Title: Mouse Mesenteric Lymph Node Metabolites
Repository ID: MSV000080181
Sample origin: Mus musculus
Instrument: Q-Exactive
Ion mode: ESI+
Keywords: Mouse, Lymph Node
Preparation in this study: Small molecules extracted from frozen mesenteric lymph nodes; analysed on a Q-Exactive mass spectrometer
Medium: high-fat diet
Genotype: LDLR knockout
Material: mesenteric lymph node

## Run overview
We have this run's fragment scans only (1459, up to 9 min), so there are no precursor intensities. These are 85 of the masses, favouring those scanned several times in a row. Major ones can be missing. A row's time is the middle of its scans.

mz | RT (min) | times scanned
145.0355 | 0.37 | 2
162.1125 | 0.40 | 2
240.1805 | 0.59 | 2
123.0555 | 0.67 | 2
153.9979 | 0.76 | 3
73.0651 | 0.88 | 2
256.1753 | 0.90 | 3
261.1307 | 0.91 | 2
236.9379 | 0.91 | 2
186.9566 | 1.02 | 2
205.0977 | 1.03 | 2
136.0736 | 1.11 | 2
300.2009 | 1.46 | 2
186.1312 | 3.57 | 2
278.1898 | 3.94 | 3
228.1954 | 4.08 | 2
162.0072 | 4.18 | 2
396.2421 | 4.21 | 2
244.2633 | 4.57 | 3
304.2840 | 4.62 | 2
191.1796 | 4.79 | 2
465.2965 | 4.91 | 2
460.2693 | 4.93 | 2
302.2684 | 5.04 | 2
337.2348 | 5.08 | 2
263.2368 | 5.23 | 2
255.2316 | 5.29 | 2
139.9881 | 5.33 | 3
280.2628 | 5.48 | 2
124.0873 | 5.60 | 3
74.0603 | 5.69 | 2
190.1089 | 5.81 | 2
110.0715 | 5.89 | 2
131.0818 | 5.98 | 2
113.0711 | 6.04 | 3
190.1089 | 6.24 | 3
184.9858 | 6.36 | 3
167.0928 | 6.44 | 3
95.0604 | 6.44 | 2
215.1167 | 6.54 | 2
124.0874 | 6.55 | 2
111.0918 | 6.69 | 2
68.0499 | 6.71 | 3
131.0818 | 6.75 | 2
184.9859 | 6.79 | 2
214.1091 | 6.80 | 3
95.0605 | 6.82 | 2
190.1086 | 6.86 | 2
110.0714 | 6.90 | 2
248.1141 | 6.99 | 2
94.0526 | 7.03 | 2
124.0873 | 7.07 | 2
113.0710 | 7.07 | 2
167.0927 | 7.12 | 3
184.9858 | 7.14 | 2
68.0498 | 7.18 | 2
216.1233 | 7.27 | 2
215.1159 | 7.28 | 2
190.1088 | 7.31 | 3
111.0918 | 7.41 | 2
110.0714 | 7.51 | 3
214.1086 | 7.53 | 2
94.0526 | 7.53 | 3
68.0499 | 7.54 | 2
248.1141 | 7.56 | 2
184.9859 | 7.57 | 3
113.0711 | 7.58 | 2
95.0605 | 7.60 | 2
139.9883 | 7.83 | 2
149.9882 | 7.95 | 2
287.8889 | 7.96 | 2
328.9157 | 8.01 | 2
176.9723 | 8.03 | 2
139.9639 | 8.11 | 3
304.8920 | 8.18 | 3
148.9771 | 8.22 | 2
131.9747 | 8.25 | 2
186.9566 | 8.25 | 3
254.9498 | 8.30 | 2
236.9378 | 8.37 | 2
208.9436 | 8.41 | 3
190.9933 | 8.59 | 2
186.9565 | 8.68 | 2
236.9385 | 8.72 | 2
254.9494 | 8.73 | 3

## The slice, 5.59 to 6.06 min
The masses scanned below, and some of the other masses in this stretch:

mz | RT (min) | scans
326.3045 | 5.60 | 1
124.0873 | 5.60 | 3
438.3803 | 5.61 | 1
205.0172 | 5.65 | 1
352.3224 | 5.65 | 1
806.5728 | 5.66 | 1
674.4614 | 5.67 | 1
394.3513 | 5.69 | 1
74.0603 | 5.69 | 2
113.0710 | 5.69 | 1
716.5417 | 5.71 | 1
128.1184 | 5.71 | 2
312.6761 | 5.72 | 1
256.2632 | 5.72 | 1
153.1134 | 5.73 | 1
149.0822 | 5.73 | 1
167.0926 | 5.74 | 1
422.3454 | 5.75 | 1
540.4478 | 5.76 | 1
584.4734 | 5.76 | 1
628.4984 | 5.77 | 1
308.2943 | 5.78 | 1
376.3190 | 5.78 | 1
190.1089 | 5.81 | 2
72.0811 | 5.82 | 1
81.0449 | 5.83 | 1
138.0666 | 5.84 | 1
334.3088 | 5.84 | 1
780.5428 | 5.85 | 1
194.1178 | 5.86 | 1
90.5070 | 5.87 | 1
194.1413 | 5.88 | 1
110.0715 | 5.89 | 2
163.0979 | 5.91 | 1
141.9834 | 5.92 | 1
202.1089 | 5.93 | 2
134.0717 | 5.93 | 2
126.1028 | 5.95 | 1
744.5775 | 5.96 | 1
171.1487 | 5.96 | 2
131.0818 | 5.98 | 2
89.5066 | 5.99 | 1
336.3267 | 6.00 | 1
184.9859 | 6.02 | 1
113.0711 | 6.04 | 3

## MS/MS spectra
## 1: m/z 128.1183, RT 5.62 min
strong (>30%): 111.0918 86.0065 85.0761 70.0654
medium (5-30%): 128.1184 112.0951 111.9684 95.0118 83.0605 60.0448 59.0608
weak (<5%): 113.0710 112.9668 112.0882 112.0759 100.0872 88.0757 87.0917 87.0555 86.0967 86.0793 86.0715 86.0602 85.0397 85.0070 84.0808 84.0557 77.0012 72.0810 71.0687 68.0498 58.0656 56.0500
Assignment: Ion formula C6H14N3+; adduct and structure open.
Chance of each structure for C6H13N3 [M+H]+: 0.10 2-(2-methyl-4,5-dihydroimidazol-1-yl)ethanamine, CC1=NCCN1CCN; 0.90 something else
Annotated peaks: 59.0608 C2H7N2+ (C4H7N lost); 70.0654 C4H8N+ (C2H6N2 lost); 72.0810 C4H10N+ (C2H4N2 lost); 83.0605 C4H7N2+ (C2H7N lost); 85.0761 C4H9N2+ (C2H5N lost); 111.0918 C6H11N2+ (NH3 lost); 128.1184 precursor

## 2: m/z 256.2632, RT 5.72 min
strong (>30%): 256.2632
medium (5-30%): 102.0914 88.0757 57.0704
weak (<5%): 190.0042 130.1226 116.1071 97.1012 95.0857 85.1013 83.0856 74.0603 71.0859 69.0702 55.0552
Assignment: Level 2: Palmitamide | C16H33NO | [M+H]+ | C(CCCCCCCC)CCCCCCC(N)=O Branching and double-bond position are not determined by this spectrum. Belongs to Fatty Acyls.
Annotated peaks: 55.0552 C4H7+; 57.0704 C4H9+; 69.0702 C5H9+; 71.0859 C5H11+; 74.0603 C3H8NO+; 83.0856 C6H11+; 85.1013 C6H13+; 88.0757 C4H10NO+; 95.0857 C7H11+; 97.1012 C7H13+; 102.0914 C5H12NO+; 116.1071 C6H14NO+; 130.1226 C7H16NO+; 256.2632 precursor

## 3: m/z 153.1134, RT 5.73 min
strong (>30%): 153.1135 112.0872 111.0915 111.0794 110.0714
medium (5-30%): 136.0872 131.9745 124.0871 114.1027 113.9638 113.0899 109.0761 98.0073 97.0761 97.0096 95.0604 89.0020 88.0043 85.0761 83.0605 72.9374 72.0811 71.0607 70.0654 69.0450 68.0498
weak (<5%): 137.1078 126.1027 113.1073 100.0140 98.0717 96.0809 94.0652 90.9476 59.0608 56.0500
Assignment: Ion formula C7H13N4+; adduct and structure open.
Annotated peaks: 59.0608 C2H7N2+ (C5H6N2 lost); 68.0498 C4H6N+ (C3H7N3 lost); 69.0450 C3H5N2+ (C4H8N2 lost); 70.0654 C4H8N+ (C3H5N3 lost); 71.0607 C3H7N2+ (C4H6N2 lost); 72.0811 C4H10N+ (C3H3N3 lost); 83.0605 C4H7N2+ (C3H6N2 lost); 85.0761 C4H9N2+ (C3H4N2 lost); 95.0604 C5H7N2+ (C2H6N2 lost); 96.0809 C6H10N+ (CH3N3 lost); 97.0761 C5H9N2+ (C2H4N2 lost); 109.0761 C6H9N2+ (CH4N2 lost); 110.0714 C5H8N3+ (C2H5N lost); 111.0915 C6H11N2+ (CH2N2 lost); 112.0872 C5H10N3+ (C2H3N lost); 113.1073 C6H13N2+ (CN2 lost); 114.1027 C5H12N3+ (C2HN lost); 124.0871 C6H10N3+ (CH3N lost); 126.1027 C6H12N3+ (HCN lost); 136.0872 C7H10N3+ (NH3 lost); 153.1135 precursor

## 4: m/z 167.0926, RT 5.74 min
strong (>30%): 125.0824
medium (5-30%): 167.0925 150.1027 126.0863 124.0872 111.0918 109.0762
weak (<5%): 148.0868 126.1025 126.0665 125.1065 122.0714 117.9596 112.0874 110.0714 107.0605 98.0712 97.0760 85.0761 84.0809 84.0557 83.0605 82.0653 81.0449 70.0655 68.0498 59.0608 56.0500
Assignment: Ion C7H11N4O+, likely [M+H]+ of C7H10N4O; structure open. Likely class: Organonitrogen compounds.
Chance of each structure for C7H10N4O [M+H]+: 0.06 CC(=O)Nc1nc(C)nc(C)n1 (in silico); 0.05 CC(=O)Nc1nnc(C)c(C)n1 (in silico); 0.04 N-[6-(methylamino)pyrimidin-4-yl]acetamide, CNc1cc(NC(C)=O)ncn1; 0.85 something else
Annotated peaks: 59.0608 C2H7N2+; 83.0605 C4H7N2+ (C3H4N2O lost); 109.0762 C6H9N2+ (CH2N2O lost); 111.0918 C6H11N2+ (CN2O lost); 124.0872 C6H10N3+ (HNCO lost); 125.0824 C5H9N4+ (C2H2O lost); 167.0925 precursor

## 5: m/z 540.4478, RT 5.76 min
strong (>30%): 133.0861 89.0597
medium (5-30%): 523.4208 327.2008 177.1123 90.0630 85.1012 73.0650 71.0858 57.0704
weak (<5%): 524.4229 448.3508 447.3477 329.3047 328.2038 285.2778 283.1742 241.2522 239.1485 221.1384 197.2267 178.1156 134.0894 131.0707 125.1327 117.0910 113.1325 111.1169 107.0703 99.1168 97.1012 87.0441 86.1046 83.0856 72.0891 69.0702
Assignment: Ion C28H62NO8+, likely [M+NH4]+ of C28H58O8; structure open. Likely class: Organooxygen compounds.
Chance of each structure for C28H58O8 [M+NH4]+: 0.48 CCCCCCCCCCCCCCOCCOCCOCCOCCOCCOCCOCCO; 0.52 something else
Annotated peaks: 57.0704 C4H9+; 71.0858 C5H11+; 73.0650 C4H9O+; 83.0856 C6H11+; 85.1012 C6H13+; 87.0441 C4H7O2+; 97.1012 C7H13+; 117.0910 C6H13O2+; 285.2778 C18H37O2+; 327.2008 C14H31O8+; 523.4208 C28H59O8+ (NH3 lost)

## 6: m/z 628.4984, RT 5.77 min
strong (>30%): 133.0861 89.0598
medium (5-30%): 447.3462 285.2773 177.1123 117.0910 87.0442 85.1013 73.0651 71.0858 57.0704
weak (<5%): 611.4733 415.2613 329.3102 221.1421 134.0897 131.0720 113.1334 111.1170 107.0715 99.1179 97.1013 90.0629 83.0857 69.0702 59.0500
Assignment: Level 3: related to the [M+NH4]+ ion of Polidocanol, CCCCCCCCCCCCOCCOCCOCCOCCOCCOCCOCCOCCOCCO, with +C2H4 (+28.0313 Da). That gives C32H66O10 ([M+NH4]+). Probably C2H4 more (chain two carbons longer, or two methyls); the site is not known.
Annotated peaks: 57.0704 C4H9+; 69.0702 C5H9+; 71.0858 C5H11+; 73.0651 C4H9O+; 83.0857 C6H11+; 85.1013 C6H13+; 87.0442 C4H7O2+; 89.0598 C4H9O2+; 97.1013 C7H13+; 99.1179 C7H15+; 107.0715 C4H11O3+; 111.1170 C8H15+; 113.1334 C8H17+; 117.0910 C6H13O2+; 133.0861 C6H13O3+; 177.1123 C8H17O4+; 285.2773 C18H37O2+; 611.4733 C32H67O10+ (NH3 lost)

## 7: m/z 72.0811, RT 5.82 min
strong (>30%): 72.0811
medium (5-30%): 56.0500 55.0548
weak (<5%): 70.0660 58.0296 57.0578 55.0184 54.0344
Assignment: Ion C4H10N+, likely [M+H]+ of C4H9N; structure open.
Chance of each structure for C4H9N [M+H]+: 0.43 Pyrrolidine, C1CCNC1; 0.08 3-Buten-1-amine, C=CCCN; 0.03 cyclopropyl(methanidyl)azanium, [CH2-][NH2+]C1CC1; 0.46 something else
Annotated peaks: 55.0548 C4H7+ (NH3 lost); 56.0500 C3H6N+ (CH4 lost); 72.0811 precursor

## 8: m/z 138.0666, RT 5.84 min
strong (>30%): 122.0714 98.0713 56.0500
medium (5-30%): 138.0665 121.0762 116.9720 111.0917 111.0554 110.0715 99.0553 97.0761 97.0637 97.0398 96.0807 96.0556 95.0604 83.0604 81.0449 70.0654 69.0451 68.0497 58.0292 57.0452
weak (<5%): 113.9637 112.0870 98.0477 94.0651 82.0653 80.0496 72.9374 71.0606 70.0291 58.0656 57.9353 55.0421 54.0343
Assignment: Best ion formula, uncertain: C6H8N3O+.
Annotated peaks: 56.0500 C3H6N+ (C3H2N2O lost); 57.0452 C2H5N2+ (C4H3NO lost); 58.0292 C2H4NO+ (C4H4N2 lost); 68.0497 C4H6N+ (C2H2N2O lost); 69.0451 C3H5N2+ (C3H3NO lost); 70.0654 C4H8N+ (C2N2O lost); 71.0606 C3H7N2+ (C3HNO lost); 80.0496 C5H6N+ (CH2N2O lost); 81.0449 C4H5N2+ (C2H3NO lost); 83.0604 C4H7N2+ (C2HNO lost); 95.0604 C5H7N2+ (HNCO lost); 96.0556 C4H6N3+ (C2H2O lost); 97.0398 C4H5N2O+ (C2H3N lost); 99.0553 C4H7N2O+ (C2HN lost); 110.0715 C5H8N3+ (CO lost); 111.0554 C5H7N2O+ (HCN lost); 138.0665 precursor

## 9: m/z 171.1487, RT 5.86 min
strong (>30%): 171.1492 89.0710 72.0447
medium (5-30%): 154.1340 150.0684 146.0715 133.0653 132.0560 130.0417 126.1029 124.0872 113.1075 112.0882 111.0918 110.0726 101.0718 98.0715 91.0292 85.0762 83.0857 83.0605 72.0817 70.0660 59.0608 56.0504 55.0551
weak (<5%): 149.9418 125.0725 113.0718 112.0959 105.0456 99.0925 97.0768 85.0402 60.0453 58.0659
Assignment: Tentatively 3-Cyclohexyl-1,1-dimethylurea, CN(C)C(=O)NC1CCCCC1 (C9H18N2O, [M+H]+).
Chance of each structure for C9H18N2O [M+H]+: 0.63 3-Cyclohexyl-1,1-dimethylurea, CN(C)C(=O)NC1CCCCC1; 0.37 something else
Annotated peaks: 55.0551 C4H7+; 56.0504 C3H6N+; 59.0608 C2H7N2+; 60.0453 C2H6NO+; 70.0660 C4H8N+; 72.0447 C3H6NO+ (C6H13N lost); 72.0817 C4H10N+ (C5H9NO lost); 83.0605 C4H7N2+ (C5H12O lost); 83.0857 C6H11+ (C3H8N2O lost); 85.0402 C3H5N2O+ (C6H14 lost); 85.0762 C4H9N2+ (C5H10O lost); 89.0710 C3H9N2O+ (C6H10 lost); 97.0768 C5H9N2+ (C4H10O lost); 101.0718 C4H9N2O+ (C5H10 lost); 111.0918 C6H11N2+ (C3H8O lost); 113.1075 C6H13N2+ (C3H6O lost); 171.1492 precursor

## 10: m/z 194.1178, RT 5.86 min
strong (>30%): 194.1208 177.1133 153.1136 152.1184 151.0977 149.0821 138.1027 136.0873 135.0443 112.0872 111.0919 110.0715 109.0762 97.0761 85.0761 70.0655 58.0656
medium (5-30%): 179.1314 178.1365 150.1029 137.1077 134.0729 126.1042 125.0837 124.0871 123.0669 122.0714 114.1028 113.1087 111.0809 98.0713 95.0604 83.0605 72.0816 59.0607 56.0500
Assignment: Neutral losses: C3H9N to 135.0443. By mass alone: 137.1077 C8H13N2+, 85.0761 C4H9N2+, 72.0816 C4H10N+, 70.0655 C4H8N+, 59.0607 C2H7N2+, 58.0656 C3H8N+, 56.0500 C3H6N+. Possible markers: 70.0655 (proline immonium).

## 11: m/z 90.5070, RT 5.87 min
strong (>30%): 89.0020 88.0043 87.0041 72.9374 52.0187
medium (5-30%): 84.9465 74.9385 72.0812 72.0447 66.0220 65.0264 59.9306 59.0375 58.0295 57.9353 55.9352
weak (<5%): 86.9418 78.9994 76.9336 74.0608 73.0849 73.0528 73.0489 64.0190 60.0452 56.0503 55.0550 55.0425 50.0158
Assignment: No confident match or formula.

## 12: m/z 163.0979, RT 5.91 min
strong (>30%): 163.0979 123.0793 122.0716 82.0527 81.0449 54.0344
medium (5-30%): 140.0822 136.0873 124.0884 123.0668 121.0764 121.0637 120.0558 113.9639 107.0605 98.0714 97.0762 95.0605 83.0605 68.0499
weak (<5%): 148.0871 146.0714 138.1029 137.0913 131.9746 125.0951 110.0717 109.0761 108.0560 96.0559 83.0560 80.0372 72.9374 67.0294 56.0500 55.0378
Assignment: Ion formula C8H11N4+; adduct and structure open.
Annotated peaks: 54.0344 C3H4N+; 56.0500 C3H6N+; 68.0499 C4H6N+ (C4H5N3 lost); 81.0449 C4H5N2+ (C4H6N2 lost); 83.0605 C4H7N2+ (C4H4N2 lost); 95.0605 C5H7N2+ (C3H4N2 lost); 97.0762 C5H9N2+ (C3H2N2 lost); 98.0714 C4H8N3+ (C4H3N lost); 107.0605 C6H7N2+ (C2H4N2 lost); 120.0558 C6H6N3+ (C2H5N lost); 121.0637 C6H7N3+•; 121.0764 C7H9N2+ (CH2N2 lost); 122.0716 C6H8N3+ (C2H3N lost); 123.0668 C5H7N4+ (C3H4 lost); 123.0793 C6H9N3+•; 136.0873 C7H10N3+ (HCN lost); 163.0979 precursor

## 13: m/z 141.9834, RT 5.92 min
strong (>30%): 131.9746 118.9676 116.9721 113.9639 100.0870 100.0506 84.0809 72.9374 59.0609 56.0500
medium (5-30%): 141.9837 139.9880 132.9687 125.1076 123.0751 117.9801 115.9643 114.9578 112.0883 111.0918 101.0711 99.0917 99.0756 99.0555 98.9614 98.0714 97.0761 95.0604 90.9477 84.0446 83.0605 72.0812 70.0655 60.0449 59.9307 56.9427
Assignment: No confident match or formula.

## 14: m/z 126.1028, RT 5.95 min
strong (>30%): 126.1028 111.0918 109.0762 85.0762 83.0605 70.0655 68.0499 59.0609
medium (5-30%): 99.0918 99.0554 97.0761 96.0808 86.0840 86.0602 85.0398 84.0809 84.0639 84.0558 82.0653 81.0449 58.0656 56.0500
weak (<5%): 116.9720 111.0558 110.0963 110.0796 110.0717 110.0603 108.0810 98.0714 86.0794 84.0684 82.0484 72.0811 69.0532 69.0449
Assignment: Ion formula C6H12N3+; adduct and structure open.
Annotated peaks: 56.0500 C3H6N+ (C3H6N2 lost); 58.0656 C3H8N+ (C3H4N2 lost); 59.0609 C2H7N2+ (C4H5N lost); 68.0499 C4H6N+ (C2H6N2 lost); 70.0655 C4H8N+ (C2H4N2 lost); 81.0449 C4H5N2+ (C2H7N lost); 82.0653 C5H8N+ (CH4N2 lost); 83.0605 C4H7N2+ (C2H5N lost); 84.0558 C3H6N3+ (C3H6 lost); 84.0809 C5H10N+ (CH2N2 lost); 85.0762 C4H9N2+ (C2H3N lost); 97.0761 C5H9N2+ (CH3N lost); 99.0918 C5H11N2+ (HCN lost); 109.0762 C6H9N2+ (NH3 lost); 126.1028 precursor

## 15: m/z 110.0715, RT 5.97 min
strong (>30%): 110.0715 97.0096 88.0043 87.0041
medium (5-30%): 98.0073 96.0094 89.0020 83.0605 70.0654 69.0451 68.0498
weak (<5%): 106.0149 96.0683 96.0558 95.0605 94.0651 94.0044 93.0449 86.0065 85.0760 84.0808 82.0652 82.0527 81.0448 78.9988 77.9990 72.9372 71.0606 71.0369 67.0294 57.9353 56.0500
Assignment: Ion formula C5H8N3+; adduct and structure open. This scan alone may not settle the call. Much of the strong signal is not assigned to this ion.

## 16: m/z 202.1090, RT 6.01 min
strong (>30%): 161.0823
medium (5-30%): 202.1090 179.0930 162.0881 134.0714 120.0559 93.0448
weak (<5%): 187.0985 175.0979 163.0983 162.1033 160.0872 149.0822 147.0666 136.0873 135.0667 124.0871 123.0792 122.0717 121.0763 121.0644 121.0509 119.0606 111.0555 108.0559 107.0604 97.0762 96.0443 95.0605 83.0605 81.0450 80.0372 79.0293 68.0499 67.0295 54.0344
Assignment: Ion formula C10H12N5+; adduct and structure open.
Annotated peaks: 79.0293 C4H3N2+; 93.0448 C5H5N2+; 120.0559 C6H6N3+ (C4H6N2 lost); 122.0717 C6H8N3+ (C4H4N2 lost); 134.0714 C7H8N3+ (C3H4N2 lost); 161.0823 C8H9N4+ (C2H3N lost); 202.1090 precursor

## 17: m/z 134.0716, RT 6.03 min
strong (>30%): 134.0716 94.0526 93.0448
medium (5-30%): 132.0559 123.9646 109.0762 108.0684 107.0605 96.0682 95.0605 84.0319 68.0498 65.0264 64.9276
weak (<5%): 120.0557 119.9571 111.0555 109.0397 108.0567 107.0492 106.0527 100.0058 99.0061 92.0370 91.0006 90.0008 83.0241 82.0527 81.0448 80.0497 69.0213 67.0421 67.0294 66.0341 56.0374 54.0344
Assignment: Ion formula C7H8N3+; adduct and structure open.
Annotated peaks: 68.0498 C4H6N+ (C3H2N2 lost); 93.0448 C5H5N2+ (C2H3N lost); 94.0526 C5H6N2+•; 95.0605 C5H7N2+ (C2HN lost); 107.0605 C6H7N2+ (HCN lost); 134.0716 precursor

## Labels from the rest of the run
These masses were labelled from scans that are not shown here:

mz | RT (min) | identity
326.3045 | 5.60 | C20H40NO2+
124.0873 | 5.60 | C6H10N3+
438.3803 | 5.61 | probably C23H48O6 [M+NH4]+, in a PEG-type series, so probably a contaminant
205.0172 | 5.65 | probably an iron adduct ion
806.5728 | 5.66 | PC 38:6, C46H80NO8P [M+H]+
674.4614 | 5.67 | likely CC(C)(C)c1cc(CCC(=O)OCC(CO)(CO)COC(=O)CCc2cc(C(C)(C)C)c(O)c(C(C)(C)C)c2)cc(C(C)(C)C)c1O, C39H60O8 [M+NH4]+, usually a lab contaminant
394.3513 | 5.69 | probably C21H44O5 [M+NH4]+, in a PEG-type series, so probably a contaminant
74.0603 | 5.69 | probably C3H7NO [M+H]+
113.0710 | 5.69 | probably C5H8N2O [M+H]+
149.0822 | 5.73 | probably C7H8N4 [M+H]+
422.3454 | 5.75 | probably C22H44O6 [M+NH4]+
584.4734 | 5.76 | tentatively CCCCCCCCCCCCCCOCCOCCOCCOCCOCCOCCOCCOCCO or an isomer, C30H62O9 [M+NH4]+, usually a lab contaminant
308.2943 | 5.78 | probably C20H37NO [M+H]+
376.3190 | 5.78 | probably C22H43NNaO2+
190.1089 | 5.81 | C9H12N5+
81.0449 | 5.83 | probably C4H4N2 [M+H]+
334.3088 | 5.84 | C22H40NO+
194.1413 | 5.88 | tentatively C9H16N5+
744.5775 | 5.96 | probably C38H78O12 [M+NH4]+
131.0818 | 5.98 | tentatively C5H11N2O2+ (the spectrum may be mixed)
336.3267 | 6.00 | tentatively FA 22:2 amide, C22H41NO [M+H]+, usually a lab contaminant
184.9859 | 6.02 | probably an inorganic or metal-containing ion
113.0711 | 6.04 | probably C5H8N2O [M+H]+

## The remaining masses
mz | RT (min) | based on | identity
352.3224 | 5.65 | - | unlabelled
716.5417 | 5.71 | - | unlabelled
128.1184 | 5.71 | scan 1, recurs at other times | C6H14N3+ (perhaps background, or a peak's tail)
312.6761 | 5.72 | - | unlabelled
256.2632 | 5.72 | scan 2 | putatively Palmitamide or an isomer, C16H33NO [M+H]+, usually a lab contaminant
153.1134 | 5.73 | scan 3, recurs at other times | C7H13N4+ (perhaps background, or a peak's tail)
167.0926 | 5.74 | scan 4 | probably C7H10N4O [M+H]+
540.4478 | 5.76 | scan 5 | probably C28H58O8 [M+NH4]+, in a PEG-type series, so probably a contaminant
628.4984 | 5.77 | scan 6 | probably C32H66O10 [M+NH4]+, in a PEG-type series, so probably a contaminant
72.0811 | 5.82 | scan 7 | probably C4H9N [M+H]+
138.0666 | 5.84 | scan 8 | tentatively C6H8N3O+
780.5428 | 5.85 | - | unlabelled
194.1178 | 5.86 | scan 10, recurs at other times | unlabelled (perhaps background, or a peak's tail)
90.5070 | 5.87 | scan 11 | unlabelled
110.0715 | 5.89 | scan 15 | probably C5H8N3+ (the spectrum may be mixed)
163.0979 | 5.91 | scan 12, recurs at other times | C8H11N4+ (perhaps background, or a peak's tail)
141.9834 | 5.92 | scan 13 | unlabelled
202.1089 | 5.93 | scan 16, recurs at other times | C10H12N5+ (perhaps background, or a peak's tail)
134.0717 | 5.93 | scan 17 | C7H8N3+
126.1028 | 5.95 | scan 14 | C6H12N3+
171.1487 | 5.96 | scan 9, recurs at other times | tentatively 3-Cyclohexyl-1,1-dimethylurea, C9H18N2O [M+H]+ (perhaps background, or a peak's tail)
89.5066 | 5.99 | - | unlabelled